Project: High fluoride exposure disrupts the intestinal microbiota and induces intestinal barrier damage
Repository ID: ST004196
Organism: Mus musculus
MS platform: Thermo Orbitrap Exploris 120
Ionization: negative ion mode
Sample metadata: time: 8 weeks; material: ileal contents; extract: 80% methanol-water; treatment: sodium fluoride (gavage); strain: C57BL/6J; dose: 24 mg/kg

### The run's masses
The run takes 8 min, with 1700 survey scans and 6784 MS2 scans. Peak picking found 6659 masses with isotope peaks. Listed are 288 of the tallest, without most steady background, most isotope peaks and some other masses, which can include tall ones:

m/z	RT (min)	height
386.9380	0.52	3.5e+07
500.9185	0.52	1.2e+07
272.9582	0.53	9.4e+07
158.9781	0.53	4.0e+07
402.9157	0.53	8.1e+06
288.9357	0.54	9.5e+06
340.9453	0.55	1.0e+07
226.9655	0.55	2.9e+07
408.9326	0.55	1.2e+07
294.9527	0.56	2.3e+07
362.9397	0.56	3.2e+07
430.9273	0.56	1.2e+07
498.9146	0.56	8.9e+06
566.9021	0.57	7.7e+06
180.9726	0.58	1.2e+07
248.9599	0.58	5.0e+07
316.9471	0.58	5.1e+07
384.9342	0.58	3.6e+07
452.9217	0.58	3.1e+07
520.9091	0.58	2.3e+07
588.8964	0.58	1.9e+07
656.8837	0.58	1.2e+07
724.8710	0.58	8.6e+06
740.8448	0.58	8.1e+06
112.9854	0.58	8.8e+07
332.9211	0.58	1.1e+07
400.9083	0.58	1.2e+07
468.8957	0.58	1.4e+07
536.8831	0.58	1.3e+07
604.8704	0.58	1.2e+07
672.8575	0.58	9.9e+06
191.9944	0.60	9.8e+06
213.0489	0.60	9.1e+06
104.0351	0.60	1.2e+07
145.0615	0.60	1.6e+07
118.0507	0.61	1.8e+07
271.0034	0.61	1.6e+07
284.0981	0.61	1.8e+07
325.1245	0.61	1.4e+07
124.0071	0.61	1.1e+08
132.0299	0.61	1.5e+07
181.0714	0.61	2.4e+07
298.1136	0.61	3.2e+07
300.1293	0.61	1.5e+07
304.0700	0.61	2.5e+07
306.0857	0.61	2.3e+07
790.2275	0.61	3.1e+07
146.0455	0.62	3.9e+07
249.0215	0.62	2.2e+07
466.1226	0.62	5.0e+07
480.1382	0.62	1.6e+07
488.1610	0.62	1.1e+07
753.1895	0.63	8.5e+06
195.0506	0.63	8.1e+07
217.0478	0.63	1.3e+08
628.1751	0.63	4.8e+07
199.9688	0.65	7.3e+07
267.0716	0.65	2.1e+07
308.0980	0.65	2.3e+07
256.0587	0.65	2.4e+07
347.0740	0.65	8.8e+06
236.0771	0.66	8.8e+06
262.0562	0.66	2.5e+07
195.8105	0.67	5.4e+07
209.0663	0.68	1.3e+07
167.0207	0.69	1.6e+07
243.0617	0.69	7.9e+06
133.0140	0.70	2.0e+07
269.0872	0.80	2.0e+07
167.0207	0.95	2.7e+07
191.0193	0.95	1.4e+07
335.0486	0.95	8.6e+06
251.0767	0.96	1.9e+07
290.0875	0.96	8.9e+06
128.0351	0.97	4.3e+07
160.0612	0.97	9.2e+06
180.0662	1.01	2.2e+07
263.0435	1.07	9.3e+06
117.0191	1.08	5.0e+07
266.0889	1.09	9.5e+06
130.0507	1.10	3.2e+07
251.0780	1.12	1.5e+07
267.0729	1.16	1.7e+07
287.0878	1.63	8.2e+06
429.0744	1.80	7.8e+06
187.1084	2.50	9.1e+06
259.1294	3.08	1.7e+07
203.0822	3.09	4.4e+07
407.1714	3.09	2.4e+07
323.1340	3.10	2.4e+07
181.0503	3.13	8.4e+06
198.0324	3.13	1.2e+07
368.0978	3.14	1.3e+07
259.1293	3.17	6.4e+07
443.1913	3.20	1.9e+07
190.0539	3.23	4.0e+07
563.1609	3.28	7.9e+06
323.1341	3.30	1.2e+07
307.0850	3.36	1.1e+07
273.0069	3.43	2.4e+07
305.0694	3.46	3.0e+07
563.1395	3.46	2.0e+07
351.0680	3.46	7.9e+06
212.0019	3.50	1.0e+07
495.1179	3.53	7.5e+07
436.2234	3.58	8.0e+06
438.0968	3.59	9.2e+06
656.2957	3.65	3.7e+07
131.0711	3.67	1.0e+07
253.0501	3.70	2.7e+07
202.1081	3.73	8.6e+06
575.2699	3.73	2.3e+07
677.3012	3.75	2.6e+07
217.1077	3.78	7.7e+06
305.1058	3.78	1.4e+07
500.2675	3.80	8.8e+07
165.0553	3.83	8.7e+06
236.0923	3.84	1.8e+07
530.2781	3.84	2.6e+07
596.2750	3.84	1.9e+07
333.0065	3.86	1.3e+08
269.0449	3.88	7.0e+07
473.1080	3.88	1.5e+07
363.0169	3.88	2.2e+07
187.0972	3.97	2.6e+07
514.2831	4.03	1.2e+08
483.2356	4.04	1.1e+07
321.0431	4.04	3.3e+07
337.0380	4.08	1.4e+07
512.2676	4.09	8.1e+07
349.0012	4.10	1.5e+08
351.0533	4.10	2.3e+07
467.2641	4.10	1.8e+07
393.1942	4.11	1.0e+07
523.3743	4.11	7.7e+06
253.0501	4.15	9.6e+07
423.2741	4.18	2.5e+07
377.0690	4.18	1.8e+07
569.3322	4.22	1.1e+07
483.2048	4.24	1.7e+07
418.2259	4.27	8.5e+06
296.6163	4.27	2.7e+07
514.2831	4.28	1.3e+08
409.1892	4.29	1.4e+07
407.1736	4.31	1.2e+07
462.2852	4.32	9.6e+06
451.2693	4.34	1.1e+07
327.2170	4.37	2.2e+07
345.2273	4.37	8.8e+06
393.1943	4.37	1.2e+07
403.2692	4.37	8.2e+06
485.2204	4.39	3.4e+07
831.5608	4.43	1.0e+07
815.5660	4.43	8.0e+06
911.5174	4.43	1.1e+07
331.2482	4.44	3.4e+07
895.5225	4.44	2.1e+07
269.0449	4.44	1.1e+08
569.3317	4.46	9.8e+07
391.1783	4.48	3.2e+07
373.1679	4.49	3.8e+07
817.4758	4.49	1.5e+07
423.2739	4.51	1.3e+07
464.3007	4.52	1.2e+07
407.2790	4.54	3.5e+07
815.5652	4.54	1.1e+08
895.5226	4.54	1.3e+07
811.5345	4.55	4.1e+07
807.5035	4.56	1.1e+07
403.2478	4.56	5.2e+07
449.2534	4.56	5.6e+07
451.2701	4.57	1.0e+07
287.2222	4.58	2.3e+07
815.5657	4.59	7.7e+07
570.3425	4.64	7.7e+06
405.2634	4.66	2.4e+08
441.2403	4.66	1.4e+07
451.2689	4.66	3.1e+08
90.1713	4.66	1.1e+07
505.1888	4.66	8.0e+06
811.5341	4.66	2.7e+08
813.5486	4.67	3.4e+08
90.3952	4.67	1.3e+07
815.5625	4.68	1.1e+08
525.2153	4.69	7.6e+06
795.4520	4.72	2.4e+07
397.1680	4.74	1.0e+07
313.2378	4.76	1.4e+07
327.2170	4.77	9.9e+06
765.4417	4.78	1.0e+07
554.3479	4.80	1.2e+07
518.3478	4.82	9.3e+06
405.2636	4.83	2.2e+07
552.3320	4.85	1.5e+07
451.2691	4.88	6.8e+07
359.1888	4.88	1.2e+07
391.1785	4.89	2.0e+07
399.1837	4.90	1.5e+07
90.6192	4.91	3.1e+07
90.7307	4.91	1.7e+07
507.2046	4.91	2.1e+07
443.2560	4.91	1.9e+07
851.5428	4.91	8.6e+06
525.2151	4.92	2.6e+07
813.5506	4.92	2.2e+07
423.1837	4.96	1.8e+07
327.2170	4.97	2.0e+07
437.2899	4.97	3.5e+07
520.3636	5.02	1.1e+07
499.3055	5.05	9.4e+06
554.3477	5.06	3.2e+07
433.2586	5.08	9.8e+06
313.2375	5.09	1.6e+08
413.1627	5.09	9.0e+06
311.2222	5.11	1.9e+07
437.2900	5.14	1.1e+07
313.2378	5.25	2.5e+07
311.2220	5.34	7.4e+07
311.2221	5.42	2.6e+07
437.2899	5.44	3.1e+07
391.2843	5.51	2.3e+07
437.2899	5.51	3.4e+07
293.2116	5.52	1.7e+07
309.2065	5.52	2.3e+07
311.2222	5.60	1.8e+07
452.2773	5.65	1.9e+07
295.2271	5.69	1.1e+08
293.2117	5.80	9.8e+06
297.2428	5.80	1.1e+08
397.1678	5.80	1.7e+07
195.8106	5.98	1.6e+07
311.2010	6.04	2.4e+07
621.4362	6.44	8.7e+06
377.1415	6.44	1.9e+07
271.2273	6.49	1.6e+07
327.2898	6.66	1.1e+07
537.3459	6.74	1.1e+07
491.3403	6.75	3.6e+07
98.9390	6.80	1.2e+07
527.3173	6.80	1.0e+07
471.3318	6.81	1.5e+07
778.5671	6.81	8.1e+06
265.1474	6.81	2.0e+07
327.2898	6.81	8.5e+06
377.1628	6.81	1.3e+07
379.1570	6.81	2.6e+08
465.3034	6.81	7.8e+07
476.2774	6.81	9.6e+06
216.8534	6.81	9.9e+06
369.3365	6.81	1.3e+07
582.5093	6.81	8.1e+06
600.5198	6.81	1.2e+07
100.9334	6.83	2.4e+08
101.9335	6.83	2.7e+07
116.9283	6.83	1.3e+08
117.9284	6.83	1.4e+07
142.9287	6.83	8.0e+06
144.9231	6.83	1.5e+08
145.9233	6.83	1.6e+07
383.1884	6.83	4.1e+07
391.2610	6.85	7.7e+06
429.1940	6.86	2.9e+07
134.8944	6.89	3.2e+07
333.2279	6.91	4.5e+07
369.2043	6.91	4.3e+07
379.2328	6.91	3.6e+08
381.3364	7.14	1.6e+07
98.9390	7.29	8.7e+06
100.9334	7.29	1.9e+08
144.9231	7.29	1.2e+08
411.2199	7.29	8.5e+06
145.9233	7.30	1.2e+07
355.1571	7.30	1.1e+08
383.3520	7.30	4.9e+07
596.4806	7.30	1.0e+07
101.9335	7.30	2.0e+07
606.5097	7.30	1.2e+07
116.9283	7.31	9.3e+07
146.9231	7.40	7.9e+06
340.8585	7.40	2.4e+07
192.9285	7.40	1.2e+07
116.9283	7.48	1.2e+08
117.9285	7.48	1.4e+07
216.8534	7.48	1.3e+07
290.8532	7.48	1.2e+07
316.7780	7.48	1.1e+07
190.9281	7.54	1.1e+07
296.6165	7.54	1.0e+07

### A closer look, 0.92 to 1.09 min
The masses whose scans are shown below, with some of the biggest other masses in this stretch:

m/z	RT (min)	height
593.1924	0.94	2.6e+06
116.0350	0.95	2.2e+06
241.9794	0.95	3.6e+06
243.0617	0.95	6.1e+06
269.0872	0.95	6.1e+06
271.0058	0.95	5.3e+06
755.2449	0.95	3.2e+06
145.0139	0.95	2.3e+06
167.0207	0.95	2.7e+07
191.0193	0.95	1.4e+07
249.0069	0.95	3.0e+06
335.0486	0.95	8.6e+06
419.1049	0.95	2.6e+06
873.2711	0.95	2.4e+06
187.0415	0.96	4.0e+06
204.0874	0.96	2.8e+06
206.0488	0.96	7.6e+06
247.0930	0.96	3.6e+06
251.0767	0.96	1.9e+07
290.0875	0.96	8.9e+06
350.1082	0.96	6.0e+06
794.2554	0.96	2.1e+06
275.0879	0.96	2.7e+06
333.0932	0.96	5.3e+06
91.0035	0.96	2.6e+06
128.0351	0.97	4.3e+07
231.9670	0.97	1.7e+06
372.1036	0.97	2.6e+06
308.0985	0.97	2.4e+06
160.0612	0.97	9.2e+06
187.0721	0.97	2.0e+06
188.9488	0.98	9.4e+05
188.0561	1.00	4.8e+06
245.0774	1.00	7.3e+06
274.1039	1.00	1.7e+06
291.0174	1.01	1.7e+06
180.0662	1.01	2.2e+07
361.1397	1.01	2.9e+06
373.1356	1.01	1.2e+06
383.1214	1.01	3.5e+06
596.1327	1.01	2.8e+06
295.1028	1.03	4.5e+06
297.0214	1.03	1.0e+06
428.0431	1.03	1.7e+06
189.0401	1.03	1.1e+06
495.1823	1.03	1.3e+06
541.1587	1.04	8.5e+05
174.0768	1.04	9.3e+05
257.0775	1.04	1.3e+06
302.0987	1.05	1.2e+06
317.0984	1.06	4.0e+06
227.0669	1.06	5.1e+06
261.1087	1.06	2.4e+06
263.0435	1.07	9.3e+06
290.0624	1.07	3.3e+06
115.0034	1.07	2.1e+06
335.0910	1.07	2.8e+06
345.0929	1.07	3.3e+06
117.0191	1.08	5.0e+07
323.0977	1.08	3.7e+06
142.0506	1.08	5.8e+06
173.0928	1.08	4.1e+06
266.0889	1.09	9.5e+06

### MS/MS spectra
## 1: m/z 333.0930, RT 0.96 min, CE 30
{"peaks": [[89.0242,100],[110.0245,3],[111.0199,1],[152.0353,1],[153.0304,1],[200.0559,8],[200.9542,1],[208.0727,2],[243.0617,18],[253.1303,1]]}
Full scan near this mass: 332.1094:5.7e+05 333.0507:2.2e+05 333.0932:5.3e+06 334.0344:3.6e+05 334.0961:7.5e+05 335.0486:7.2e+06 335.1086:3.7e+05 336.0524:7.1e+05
Ion formula probably C12H17N2O9-.
Fragment ions: 89.0242 = C3H5O3-; 200.0559 = C8H10NO5-; 243.0617 = C9H11N2O6-

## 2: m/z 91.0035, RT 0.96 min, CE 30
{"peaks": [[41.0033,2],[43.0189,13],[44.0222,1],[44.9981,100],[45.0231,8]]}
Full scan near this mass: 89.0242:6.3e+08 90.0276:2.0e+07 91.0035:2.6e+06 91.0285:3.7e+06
Possibly a dimer of the ion at 44.9981. Neutral losses: CH2O2 to 44.9981. Fragments with one fitting formula: 43.0189 C2H3O-. The spectrum may be mixed.

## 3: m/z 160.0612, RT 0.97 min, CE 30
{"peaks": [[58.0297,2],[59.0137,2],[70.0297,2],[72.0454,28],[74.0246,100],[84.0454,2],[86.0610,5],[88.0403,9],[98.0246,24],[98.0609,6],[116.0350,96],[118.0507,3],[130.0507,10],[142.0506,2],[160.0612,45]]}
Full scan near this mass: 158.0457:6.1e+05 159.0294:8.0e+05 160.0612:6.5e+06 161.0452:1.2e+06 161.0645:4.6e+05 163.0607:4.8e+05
[M-H]- of C6H11NO4; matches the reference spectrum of CC(O)=NC(C(=O)O)C(C)O.
Fragment ions: 70.0297 = C3H4NO-; 72.0454 = C3H6NO-; 74.0246 = C2H4NO2- glycinate; 98.0246 = C4H4NO2-; 116.0350 = C4H6NO3-; 118.0507 = C4H8NO3-; 160.0612 = precursor

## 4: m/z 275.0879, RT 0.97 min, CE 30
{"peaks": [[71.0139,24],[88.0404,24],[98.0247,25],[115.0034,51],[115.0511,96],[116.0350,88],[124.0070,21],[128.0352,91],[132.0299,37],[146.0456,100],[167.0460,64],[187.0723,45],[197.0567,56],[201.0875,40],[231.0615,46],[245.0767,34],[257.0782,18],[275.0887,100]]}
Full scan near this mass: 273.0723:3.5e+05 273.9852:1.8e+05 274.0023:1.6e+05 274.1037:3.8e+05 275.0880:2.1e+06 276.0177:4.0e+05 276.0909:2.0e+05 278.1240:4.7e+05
Composition C10H15N2O7-; not identified further. Likely class: Carboxylic acids and derivatives.
Fragment ions: 71.0139 = C3H3O2-; 88.0404 = C3H6NO2-; 98.0247 = C4H4NO2-; 115.0034 = C4H3O4-; 115.0511 = C4H7N2O2-; 116.0350 = C4H6NO3-; 128.0352 = C5H6NO3-; 132.0299 = C4H6NO4-; 146.0456 = C5H8NO4-; 167.0460 = C7H7N2O3-; 187.0723 = C7H11N2O4-; 197.0567 = C8H9N2O4-; 201.0875 = C8H13N2O4-; 231.0615 = C8H11N2O6-; 245.0767 = C9H13N2O6-; 257.0782 = C10H13N2O6-; 275.0887 = precursor

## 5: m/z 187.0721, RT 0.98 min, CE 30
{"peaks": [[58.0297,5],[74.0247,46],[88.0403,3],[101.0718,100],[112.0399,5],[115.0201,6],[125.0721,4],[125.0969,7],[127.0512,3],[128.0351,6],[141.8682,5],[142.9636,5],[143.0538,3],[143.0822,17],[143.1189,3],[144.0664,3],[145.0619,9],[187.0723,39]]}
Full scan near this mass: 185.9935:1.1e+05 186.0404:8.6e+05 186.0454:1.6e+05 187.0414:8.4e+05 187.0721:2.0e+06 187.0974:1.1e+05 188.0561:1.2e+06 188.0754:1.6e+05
Comes out with scan 4, whose fragments include this mass, so it may be a piece formed before the scan. Without that clue: Composition C7H11N2O4-; not identified further. Likely class: Carboxylic acids and derivatives.
Fragment ions: 58.0297 = C2H4NO-; 74.0247 = C2H4NO2-; 101.0718 = C4H9N2O-; 112.0399 = C5H6NO2-; 128.0351 = C5H6NO3-; 143.0822 = C6H11N2O2-; 145.0619 = C5H9N2O3-; 187.0723 = precursor

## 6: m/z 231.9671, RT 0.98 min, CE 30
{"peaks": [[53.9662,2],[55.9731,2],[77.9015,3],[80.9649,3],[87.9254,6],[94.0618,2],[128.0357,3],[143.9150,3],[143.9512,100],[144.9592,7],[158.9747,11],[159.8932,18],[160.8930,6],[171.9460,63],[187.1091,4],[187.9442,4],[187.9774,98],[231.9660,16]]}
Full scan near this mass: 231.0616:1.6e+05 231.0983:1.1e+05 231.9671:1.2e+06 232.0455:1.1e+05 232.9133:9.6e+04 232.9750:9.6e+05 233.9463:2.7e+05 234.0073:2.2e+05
Reads as inorganic or metal-containing ion.

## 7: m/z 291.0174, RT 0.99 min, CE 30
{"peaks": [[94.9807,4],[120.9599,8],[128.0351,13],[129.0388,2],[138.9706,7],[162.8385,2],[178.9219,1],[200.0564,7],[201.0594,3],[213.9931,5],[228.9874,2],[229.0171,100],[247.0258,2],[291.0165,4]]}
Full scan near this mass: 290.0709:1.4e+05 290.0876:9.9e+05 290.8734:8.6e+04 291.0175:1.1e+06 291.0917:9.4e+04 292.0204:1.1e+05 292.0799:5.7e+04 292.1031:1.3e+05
Likely formula C10H12O8S ([M-H]-, ion C10H11O8S-).
Fragment ions: 94.9807 = CH3O3S-; 120.9599 = C2HO4S-; 138.9706 = C2H3O5S-; 229.0171 = C9H9O5S-; 291.0165 = precursor
Possible structures for C10H12O8S [M-H]- (probability): COc1cc(C(O)C(C(=O)O)S(=O)(=O)O)ccc1O (in silico) (0.20); other (0.80)

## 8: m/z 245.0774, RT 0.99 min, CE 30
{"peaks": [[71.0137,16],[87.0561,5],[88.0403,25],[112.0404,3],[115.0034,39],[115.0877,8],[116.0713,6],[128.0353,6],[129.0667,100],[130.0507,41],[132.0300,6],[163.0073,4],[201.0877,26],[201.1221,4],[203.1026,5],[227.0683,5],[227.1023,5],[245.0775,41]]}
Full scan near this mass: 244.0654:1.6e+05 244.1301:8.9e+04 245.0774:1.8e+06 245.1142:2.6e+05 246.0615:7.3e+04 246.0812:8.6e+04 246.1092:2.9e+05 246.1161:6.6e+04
Composition C9H13N2O6-; not identified further. Likely class: Carboxylic acids and derivatives.
Fragment ions: 71.0137 = C3H3O2-; 87.0561 = C3H7N2O-; 88.0403 = C3H6NO2-; 115.0034 = C4H3O4-; 115.0877 = C5H11N2O-; 116.0713 = C5H10NO2-; 128.0353 = C5H6NO3-; 129.0667 = C5H9N2O2-; 130.0507 = C5H8NO3-; 132.0300 = C4H6NO4-; 201.0877 = C8H13N2O4-; 245.0775 = precursor

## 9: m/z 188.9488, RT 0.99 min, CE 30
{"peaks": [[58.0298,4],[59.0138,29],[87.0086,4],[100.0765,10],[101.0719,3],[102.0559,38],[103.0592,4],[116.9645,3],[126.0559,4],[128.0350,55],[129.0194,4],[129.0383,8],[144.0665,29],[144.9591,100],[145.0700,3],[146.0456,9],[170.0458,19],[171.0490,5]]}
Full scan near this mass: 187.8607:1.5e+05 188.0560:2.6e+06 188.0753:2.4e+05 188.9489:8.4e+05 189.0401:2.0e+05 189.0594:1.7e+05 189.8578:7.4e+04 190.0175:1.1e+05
Neutral losses: CO2 to 144.9591.

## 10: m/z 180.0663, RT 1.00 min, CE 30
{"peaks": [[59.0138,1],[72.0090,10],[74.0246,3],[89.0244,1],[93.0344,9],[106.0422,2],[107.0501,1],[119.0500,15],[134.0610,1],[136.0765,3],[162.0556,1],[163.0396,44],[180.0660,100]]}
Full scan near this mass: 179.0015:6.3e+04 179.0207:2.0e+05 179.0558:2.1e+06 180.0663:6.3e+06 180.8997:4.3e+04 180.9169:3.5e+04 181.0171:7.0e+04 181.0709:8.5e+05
Tyrosine, C9H11NO3, [M-H]-, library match (level 2). SMILES NC(Cc1ccc(O)cc1)C(=O)O. (Organic acids and derivatives / Carboxylic acids and derivatives).
Fragment ions: 72.0090 = C2H2NO2-; 74.0246 = C2H4NO2- glycinate; 93.0344 = C6H5O-; 107.0501 = C7H7O-; 119.0500 = C8H7O-; 134.0610 = C8H8NO-; 136.0765 = C8H10NO-; 162.0556 = C9H8NO2-; 163.0396 = C9H7O3-; 180.0660 = precursor

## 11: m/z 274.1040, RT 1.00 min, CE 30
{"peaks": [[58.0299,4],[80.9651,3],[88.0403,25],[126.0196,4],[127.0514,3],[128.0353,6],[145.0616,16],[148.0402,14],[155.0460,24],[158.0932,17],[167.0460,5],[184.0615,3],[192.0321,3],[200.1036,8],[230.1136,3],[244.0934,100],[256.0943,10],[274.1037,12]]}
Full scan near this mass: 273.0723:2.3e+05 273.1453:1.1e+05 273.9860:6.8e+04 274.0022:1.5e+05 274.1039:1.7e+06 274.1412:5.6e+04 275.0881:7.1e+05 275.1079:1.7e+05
Likely formula C10H17N3O6 ([M-H]-, ion C10H16N3O6-). Likely class: Polypeptides.
Fragment ions: 88.0403 = C3H6NO2-; 126.0196 = C5H4NO3-; 128.0353 = C5H6NO3-; 145.0616 = C5H9N2O3-; 148.0402 = C8H6NO2-; 155.0460 = C6H7N2O3-; 158.0932 = C6H12N3O2-; 167.0460 = C7H7N2O3-; 200.1036 = C8H14N3O3-; 244.0934 = C9H14N3O5-; 256.0943 = C10H14N3O5-; 274.1037 = precursor

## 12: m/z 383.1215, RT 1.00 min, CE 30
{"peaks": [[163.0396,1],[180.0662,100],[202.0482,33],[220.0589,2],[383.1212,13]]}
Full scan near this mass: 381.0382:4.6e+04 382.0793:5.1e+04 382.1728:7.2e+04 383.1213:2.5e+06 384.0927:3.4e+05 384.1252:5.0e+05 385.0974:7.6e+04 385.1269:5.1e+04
Elutes with scan 10, and together they fit one molecule, C9H11NO3, as [M-H]- there and [2M+Na-2H]- here. The ion is then C18H20N2NaO6-.
Fragment ions: 180.0662 = C9H10NO3-; 202.0482 = C9H9NNaO3-; 383.1212 = precursor

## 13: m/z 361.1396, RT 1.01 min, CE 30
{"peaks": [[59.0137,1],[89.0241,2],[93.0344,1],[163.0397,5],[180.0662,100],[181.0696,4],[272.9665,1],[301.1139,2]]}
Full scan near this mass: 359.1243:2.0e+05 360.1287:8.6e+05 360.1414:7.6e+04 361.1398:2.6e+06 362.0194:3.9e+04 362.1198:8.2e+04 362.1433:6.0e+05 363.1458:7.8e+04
Comes out with scan 10, and together they fit one molecule, C9H11NO3, as [M-H]- there and [2M-H]- here. The ion is then C18H21N2O6-.
Fragment ions: 163.0397 = C9H7O3-; 180.0662 = C9H10NO3-

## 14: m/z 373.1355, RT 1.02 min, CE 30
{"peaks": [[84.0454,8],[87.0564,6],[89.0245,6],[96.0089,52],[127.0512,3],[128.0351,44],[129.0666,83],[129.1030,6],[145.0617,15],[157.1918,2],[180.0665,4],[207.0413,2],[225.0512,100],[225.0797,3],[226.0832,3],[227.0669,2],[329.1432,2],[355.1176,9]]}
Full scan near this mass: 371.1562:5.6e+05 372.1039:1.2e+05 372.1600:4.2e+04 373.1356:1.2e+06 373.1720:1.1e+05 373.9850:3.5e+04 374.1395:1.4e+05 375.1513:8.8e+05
Likely formula C14H22N4O8 ([M-H]-, ion C14H21N4O8-).
Fragment ions: 84.0454 = C4H6NO-; 87.0564 = C3H7N2O-; 89.0245 = C3H5O3-; 96.0089 = C4H2NO2-; 128.0351 = C5H6NO3-; 129.0666 = C5H9N2O2-; 129.1030 = C6H13N2O-; 145.0617 = C5H9N2O3-; 225.0512 = C9H9N2O5-
Possible structures for C14H22N4O8 [M-H]- (probability): CC(=O)NC(C)C(=O)NC(CC(=O)O)C(=O)NC(CCC(N)=O)C(=O)O (in silico) (0.16); NC(=O)CCC(NC(=O)C(CC(=O)O)NC(=O)C1CC(O)CN1)C(=O)O (in silico) (0.04); other (0.80)

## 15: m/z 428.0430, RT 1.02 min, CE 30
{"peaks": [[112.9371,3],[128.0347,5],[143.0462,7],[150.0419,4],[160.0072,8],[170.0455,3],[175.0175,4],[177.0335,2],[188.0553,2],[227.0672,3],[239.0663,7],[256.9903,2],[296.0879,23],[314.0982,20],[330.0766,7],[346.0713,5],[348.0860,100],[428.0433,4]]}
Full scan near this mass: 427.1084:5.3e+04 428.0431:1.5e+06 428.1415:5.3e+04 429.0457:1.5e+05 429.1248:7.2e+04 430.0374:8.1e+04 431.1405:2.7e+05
Likely formula C12H19N3O10S2 ([M-H]-, ion C12H18N3O10S2-). Likely class: Carboxylic acids and derivatives.
Fragment ions: 128.0347 = C5H6NO3-; 143.0462 = C5H7N2O3-; 150.0419 = C5H12NS2-; 160.0072 = C5H6NO3S-; 175.0175 = C5H7N2O3S-; 239.0663 = C10H11N2O5-; 314.0982 = C12H16N3O7-; 330.0766 = C12H16N3O6S-; 346.0713 = C12H16N3O7S-; 348.0860 = C12H18N3O7S-; 428.0433 = precursor
Possible structures for C12H19N3O10S2 [M-H]- (probability): CC(=O)NC(CCC(=O)NC(CSS(=O)(=O)O)C(=O)NCC(=O)O)C(=O)O (in silico) (0.22); other (0.78)

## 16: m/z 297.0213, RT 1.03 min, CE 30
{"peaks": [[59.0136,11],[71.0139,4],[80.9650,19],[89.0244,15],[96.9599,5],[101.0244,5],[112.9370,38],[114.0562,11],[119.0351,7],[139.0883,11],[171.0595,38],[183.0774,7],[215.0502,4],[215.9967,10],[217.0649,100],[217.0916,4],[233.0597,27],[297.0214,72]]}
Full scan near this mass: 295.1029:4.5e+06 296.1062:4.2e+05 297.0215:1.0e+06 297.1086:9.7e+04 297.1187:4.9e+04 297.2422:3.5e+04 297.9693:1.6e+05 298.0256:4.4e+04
Likely formula C8H14N2O6S2 ([M-H]-, ion C8H13N2O6S2-). Likely class: Carboxylic acids and derivatives.
Fragment ions: 59.0136 = C2H3O2-; 80.9650 = HO3S-; 89.0244 = C3H5O3-; 96.9599 = HO4S-; 101.0244 = C4H5O3-; 112.9370 = HO3S2-; 114.0562 = C5H8NO2-; 119.0351 = C4H7O4-; 139.0883 = C7H11N2O-; 171.0595 = C7H11N2OS-; 183.0774 = C8H11N2O3-; 215.9967 = C7H6NO5S-; 217.0649 = C8H13N2O3S-; 233.0597 = C8H13N2O4S-; 297.0214 = precursor
Possible structures for C8H14N2O6S2 [M-H]- (probability): NC(CSS(=O)(=O)O)C(=O)N1CCCC1C(=O)O (in silico) (0.22); other (0.78)

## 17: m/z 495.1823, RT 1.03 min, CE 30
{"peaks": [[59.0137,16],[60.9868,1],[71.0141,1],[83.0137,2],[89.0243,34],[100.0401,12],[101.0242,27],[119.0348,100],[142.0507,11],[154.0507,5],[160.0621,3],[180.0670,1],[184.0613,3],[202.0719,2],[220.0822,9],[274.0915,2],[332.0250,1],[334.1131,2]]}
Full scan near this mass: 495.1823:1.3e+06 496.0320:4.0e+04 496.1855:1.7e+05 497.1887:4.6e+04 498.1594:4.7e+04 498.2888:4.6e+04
[M-H]- of C19H32N2O13; best candidate, uncertain: (NAG)(NAM)-None, CC(=O)NC1C(OC2C(CO)OC(O)C(NC(C)=O)C2OC(C)C(=O)O)OC(CO)C(O)C1O. Likely class: Organooxygen compounds.
Fragment ions: 59.0137 = C2H3O2-; 89.0243 = C3H5O3-; 100.0401 = C4H6NO2-; 101.0242 = C4H5O3-; 119.0348 = C4H7O4-; 142.0507 = C6H8NO3-; 154.0507 = C7H8NO3-; 220.0822 = C8H14NO6-
Possible structures for C19H32N2O13 [M-H]- (probability): (NAG)(NAM)-None, CC(=O)NC1C(OC2C(CO)OC(O)C(NC(C)=O)C2OC(C)C(=O)O)OC(CO)C(O)C1O (0.55); CC(=O)NC(C=O)C(OC(C)C(=O)O)C(OC1OC(CO)C(O)C(O)C1NC(C)=O)C(O)CO (0.06); CC(=O)NC1C(OC2C(O)C(CO)OC(OC(C=O)CO)C2NC(C)=O)OC(CO)C(O)C1O (0.04); CCOC(=O)CC(=O)NC1C(O)OC(CO)C(OC2OC(CO)C(O)C(O)C2NC(C)=O)C1O (0.03); CC(=O)NC1C(O)OC(CO)C(O)C1OC(C)(C(=O)O)C1OC(CO)C(O)C(O)C1NC(C)=O (0.03); other (0.29)

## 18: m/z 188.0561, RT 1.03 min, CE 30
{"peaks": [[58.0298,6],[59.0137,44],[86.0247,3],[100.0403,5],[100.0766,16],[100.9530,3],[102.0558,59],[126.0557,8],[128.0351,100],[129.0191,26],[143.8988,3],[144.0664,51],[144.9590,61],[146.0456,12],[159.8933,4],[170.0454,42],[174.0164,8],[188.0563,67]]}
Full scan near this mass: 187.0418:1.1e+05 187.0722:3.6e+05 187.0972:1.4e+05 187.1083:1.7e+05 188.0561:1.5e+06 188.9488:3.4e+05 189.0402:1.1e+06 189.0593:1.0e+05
Composition C7H10NO5-; not identified further. Likely class: Carboxylic acids and derivatives.
Fragment ions: 58.0298 = C2H4NO-; 59.0137 = C2H3O2-; 100.0403 = C4H6NO2-; 100.0766 = C5H10NO-; 102.0558 = C4H8NO2-; 126.0557 = C6H8NO2-; 128.0351 = C5H6NO3-; 129.0191 = C5H5O4-; 144.0664 = C6H10NO3-; 146.0456 = C5H8NO4-; 170.0454 = C7H8NO4-; 188.0563 = precursor

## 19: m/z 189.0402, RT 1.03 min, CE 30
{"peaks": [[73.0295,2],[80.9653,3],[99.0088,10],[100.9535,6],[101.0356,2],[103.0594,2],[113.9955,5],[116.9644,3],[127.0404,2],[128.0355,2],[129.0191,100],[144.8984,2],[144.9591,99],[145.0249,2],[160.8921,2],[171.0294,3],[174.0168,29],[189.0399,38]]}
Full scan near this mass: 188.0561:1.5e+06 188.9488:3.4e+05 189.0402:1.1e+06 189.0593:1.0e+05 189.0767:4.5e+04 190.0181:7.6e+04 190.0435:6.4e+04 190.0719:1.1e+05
Composition C7H9O6-; not identified further.
Fragment ions: 99.0088 = C4H3O3-; 129.0191 = C5H5O4-; 174.0168 = C6H6O6-•; 189.0399 = precursor

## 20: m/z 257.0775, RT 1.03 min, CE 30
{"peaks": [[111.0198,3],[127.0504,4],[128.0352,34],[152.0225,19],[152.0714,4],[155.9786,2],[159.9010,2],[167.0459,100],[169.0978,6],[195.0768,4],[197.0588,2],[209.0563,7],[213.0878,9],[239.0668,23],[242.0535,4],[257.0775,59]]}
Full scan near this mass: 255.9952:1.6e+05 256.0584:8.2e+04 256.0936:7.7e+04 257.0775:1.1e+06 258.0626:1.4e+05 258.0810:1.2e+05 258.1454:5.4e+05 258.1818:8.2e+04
Composition C10H13N2O6-; not identified further. Likely class: Carboxylic acids and derivatives.
Fragment ions: 128.0352 = C5H6NO3-; 152.0225 = C6H4N2O3-•; 152.0714 = C8H10NO2-; 167.0459 = C7H7N2O3-; 169.0978 = C8H13N2O2-; 195.0768 = C9H11N2O3-; 209.0563 = C9H9N2O4-; 213.0878 = C9H13N2O4-; 239.0668 = C10H11N2O5-; 257.0775 = precursor

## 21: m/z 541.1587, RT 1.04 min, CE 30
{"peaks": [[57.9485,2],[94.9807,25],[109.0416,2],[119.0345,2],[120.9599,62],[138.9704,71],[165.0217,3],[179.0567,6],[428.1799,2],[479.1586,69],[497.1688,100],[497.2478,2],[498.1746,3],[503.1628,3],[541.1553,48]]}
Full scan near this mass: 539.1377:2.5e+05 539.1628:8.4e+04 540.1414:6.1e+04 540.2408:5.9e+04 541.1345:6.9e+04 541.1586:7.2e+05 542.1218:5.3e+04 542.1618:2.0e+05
C23H30FN4O6S2- fits the precursor's mass; [M-H]- of C23H31FN4O6S2. Structure not assigned.
Fragment ions: 94.9807 = CH3O3S-; 120.9599 = C2HO4S-; 138.9704 = C2H3O5S-; 479.1586 = C22H28FN4O3S2-; 497.1688 = C22H30FN4O4S2-; 541.1553 = precursor

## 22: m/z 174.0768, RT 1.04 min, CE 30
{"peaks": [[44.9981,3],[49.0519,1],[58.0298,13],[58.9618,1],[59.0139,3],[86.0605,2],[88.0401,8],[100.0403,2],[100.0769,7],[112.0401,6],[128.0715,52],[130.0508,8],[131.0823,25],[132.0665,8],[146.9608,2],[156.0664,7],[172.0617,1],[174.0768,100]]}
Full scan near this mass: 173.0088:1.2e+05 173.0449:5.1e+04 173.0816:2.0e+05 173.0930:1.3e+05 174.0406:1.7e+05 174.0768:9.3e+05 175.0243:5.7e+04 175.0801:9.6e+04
Composition C7H12NO4-; not identified further.
Fragment ions: 44.9981 = CHO2-; 58.0298 = C2H4NO-; 59.0139 = C2H3O2-; 88.0401 = C3H6NO2-; 100.0403 = C4H6NO2-; 100.0769 = C5H10NO-; 112.0401 = C5H6NO2-; 128.0715 = C6H10NO2-; 130.0508 = C5H8NO3-; 132.0665 = C5H10NO3-; 156.0664 = C7H10NO3-; 174.0768 = precursor

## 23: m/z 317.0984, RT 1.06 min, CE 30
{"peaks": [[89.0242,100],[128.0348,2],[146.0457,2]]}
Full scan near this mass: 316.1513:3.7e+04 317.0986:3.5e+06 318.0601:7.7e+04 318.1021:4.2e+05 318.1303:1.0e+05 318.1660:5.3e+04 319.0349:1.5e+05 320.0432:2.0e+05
Ion formula probably C12H17N2O8-.
Fragment ions: 89.0242 = C3H5O3-

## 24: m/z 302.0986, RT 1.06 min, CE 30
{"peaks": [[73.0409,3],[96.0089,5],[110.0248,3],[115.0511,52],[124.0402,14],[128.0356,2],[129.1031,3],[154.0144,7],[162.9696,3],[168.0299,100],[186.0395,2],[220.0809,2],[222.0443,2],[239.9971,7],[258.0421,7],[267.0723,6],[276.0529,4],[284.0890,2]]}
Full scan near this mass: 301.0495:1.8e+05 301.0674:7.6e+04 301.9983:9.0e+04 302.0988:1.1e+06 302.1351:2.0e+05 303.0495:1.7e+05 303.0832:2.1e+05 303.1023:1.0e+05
Composition C11H16N3O7-; not identified further.
Fragment ions: 96.0089 = C4H2NO2-; 115.0511 = C4H7N2O2-; 124.0402 = C6H6NO2-; 154.0144 = C6H4NO4-; 168.0299 = C7H6NO4-

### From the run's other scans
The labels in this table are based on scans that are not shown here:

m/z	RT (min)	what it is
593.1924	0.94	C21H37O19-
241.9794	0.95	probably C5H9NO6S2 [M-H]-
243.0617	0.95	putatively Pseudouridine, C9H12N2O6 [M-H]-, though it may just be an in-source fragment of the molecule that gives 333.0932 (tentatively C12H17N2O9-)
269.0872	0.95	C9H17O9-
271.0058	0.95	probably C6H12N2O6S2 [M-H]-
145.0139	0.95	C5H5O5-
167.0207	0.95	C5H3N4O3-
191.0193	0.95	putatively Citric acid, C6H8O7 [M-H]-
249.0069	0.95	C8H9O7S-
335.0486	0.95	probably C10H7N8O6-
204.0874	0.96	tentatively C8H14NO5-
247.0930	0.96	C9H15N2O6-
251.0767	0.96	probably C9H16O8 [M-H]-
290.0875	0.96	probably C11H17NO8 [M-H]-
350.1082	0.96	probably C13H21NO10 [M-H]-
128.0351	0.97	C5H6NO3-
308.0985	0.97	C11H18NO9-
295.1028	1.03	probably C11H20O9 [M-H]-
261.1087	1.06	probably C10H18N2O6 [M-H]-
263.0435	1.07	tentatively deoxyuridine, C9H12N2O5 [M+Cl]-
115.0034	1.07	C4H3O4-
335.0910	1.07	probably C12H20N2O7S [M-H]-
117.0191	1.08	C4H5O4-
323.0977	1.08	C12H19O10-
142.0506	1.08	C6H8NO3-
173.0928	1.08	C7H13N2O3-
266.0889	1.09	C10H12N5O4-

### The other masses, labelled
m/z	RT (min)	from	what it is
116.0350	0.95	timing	probably an in-source fragment of the molecule that gives 275.0879 (C10H15N2O7-)
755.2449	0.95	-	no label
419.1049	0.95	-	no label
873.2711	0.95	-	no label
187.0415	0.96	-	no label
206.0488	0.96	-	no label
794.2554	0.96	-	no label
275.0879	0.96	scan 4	C10H15N2O7-
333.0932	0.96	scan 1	tentatively C12H17N2O9-
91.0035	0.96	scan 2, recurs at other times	no label (perhaps background, or a peak's tail)
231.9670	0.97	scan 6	probably an inorganic or metal-containing ion
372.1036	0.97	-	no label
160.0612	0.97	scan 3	putatively CC(O)=NC(C(=O)O)C(C)O, C6H11NO4 [M-H]-
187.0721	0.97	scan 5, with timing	C7H11N2O4-, probably an in-source fragment of the molecule that gives 275.0879 (C10H15N2O7-)
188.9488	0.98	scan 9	no label
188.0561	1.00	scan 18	C7H10NO5-
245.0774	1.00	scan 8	C9H13N2O6-
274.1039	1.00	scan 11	probably C10H17N3O6 [M-H]-
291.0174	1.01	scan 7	probably C10H12O8S [M-H]-
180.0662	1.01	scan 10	putatively Tyrosine, C9H11NO3 [M-H]-
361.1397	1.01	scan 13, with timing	probably [2M-H]- of the molecule that gives 180.0662 (putatively Tyrosine)
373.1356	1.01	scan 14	probably C14H22N4O8 [M-H]-
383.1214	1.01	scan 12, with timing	probably [2M+Na-2H]- of the molecule that gives 180.0662 (putatively Tyrosine)
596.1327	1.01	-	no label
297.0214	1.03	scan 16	probably C8H14N2O6S2 [M-H]-
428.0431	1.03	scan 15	probably C12H19N3O10S2 [M-H]-
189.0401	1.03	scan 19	C7H9O6-
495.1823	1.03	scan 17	tentatively (NAG)(NAM)-None, C19H32N2O13 [M-H]-
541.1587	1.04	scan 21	probably C23H31FN4O6S2 [M-H]-
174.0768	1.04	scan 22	C7H12NO4-
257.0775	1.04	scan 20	C10H13N2O6-
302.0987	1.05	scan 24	C11H16N3O7-
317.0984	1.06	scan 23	tentatively C12H17N2O8-
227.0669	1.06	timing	probably [M-H]- of the molecule that gives 263.0435 (tentatively deoxyuridine)
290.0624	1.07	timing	probably [M+NO3]- of the molecule that gives 263.0435 (tentatively deoxyuridine)
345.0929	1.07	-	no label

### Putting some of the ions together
- At 1.01 min, 3 masses probably come from one molecule, putatively Tyrosine (C9H11NO3): 180.0662 [M-H]-, 361.1397 [2M-H]- and 383.1214 [2M+Na-2H]-.
- At 1.07 min, 3 masses probably come from one molecule, tentatively deoxyuridine (C9H12N2O5): 263.0435 [M+Cl]-, 227.0669 [M-H]- and 290.0624 [M+NO3]-.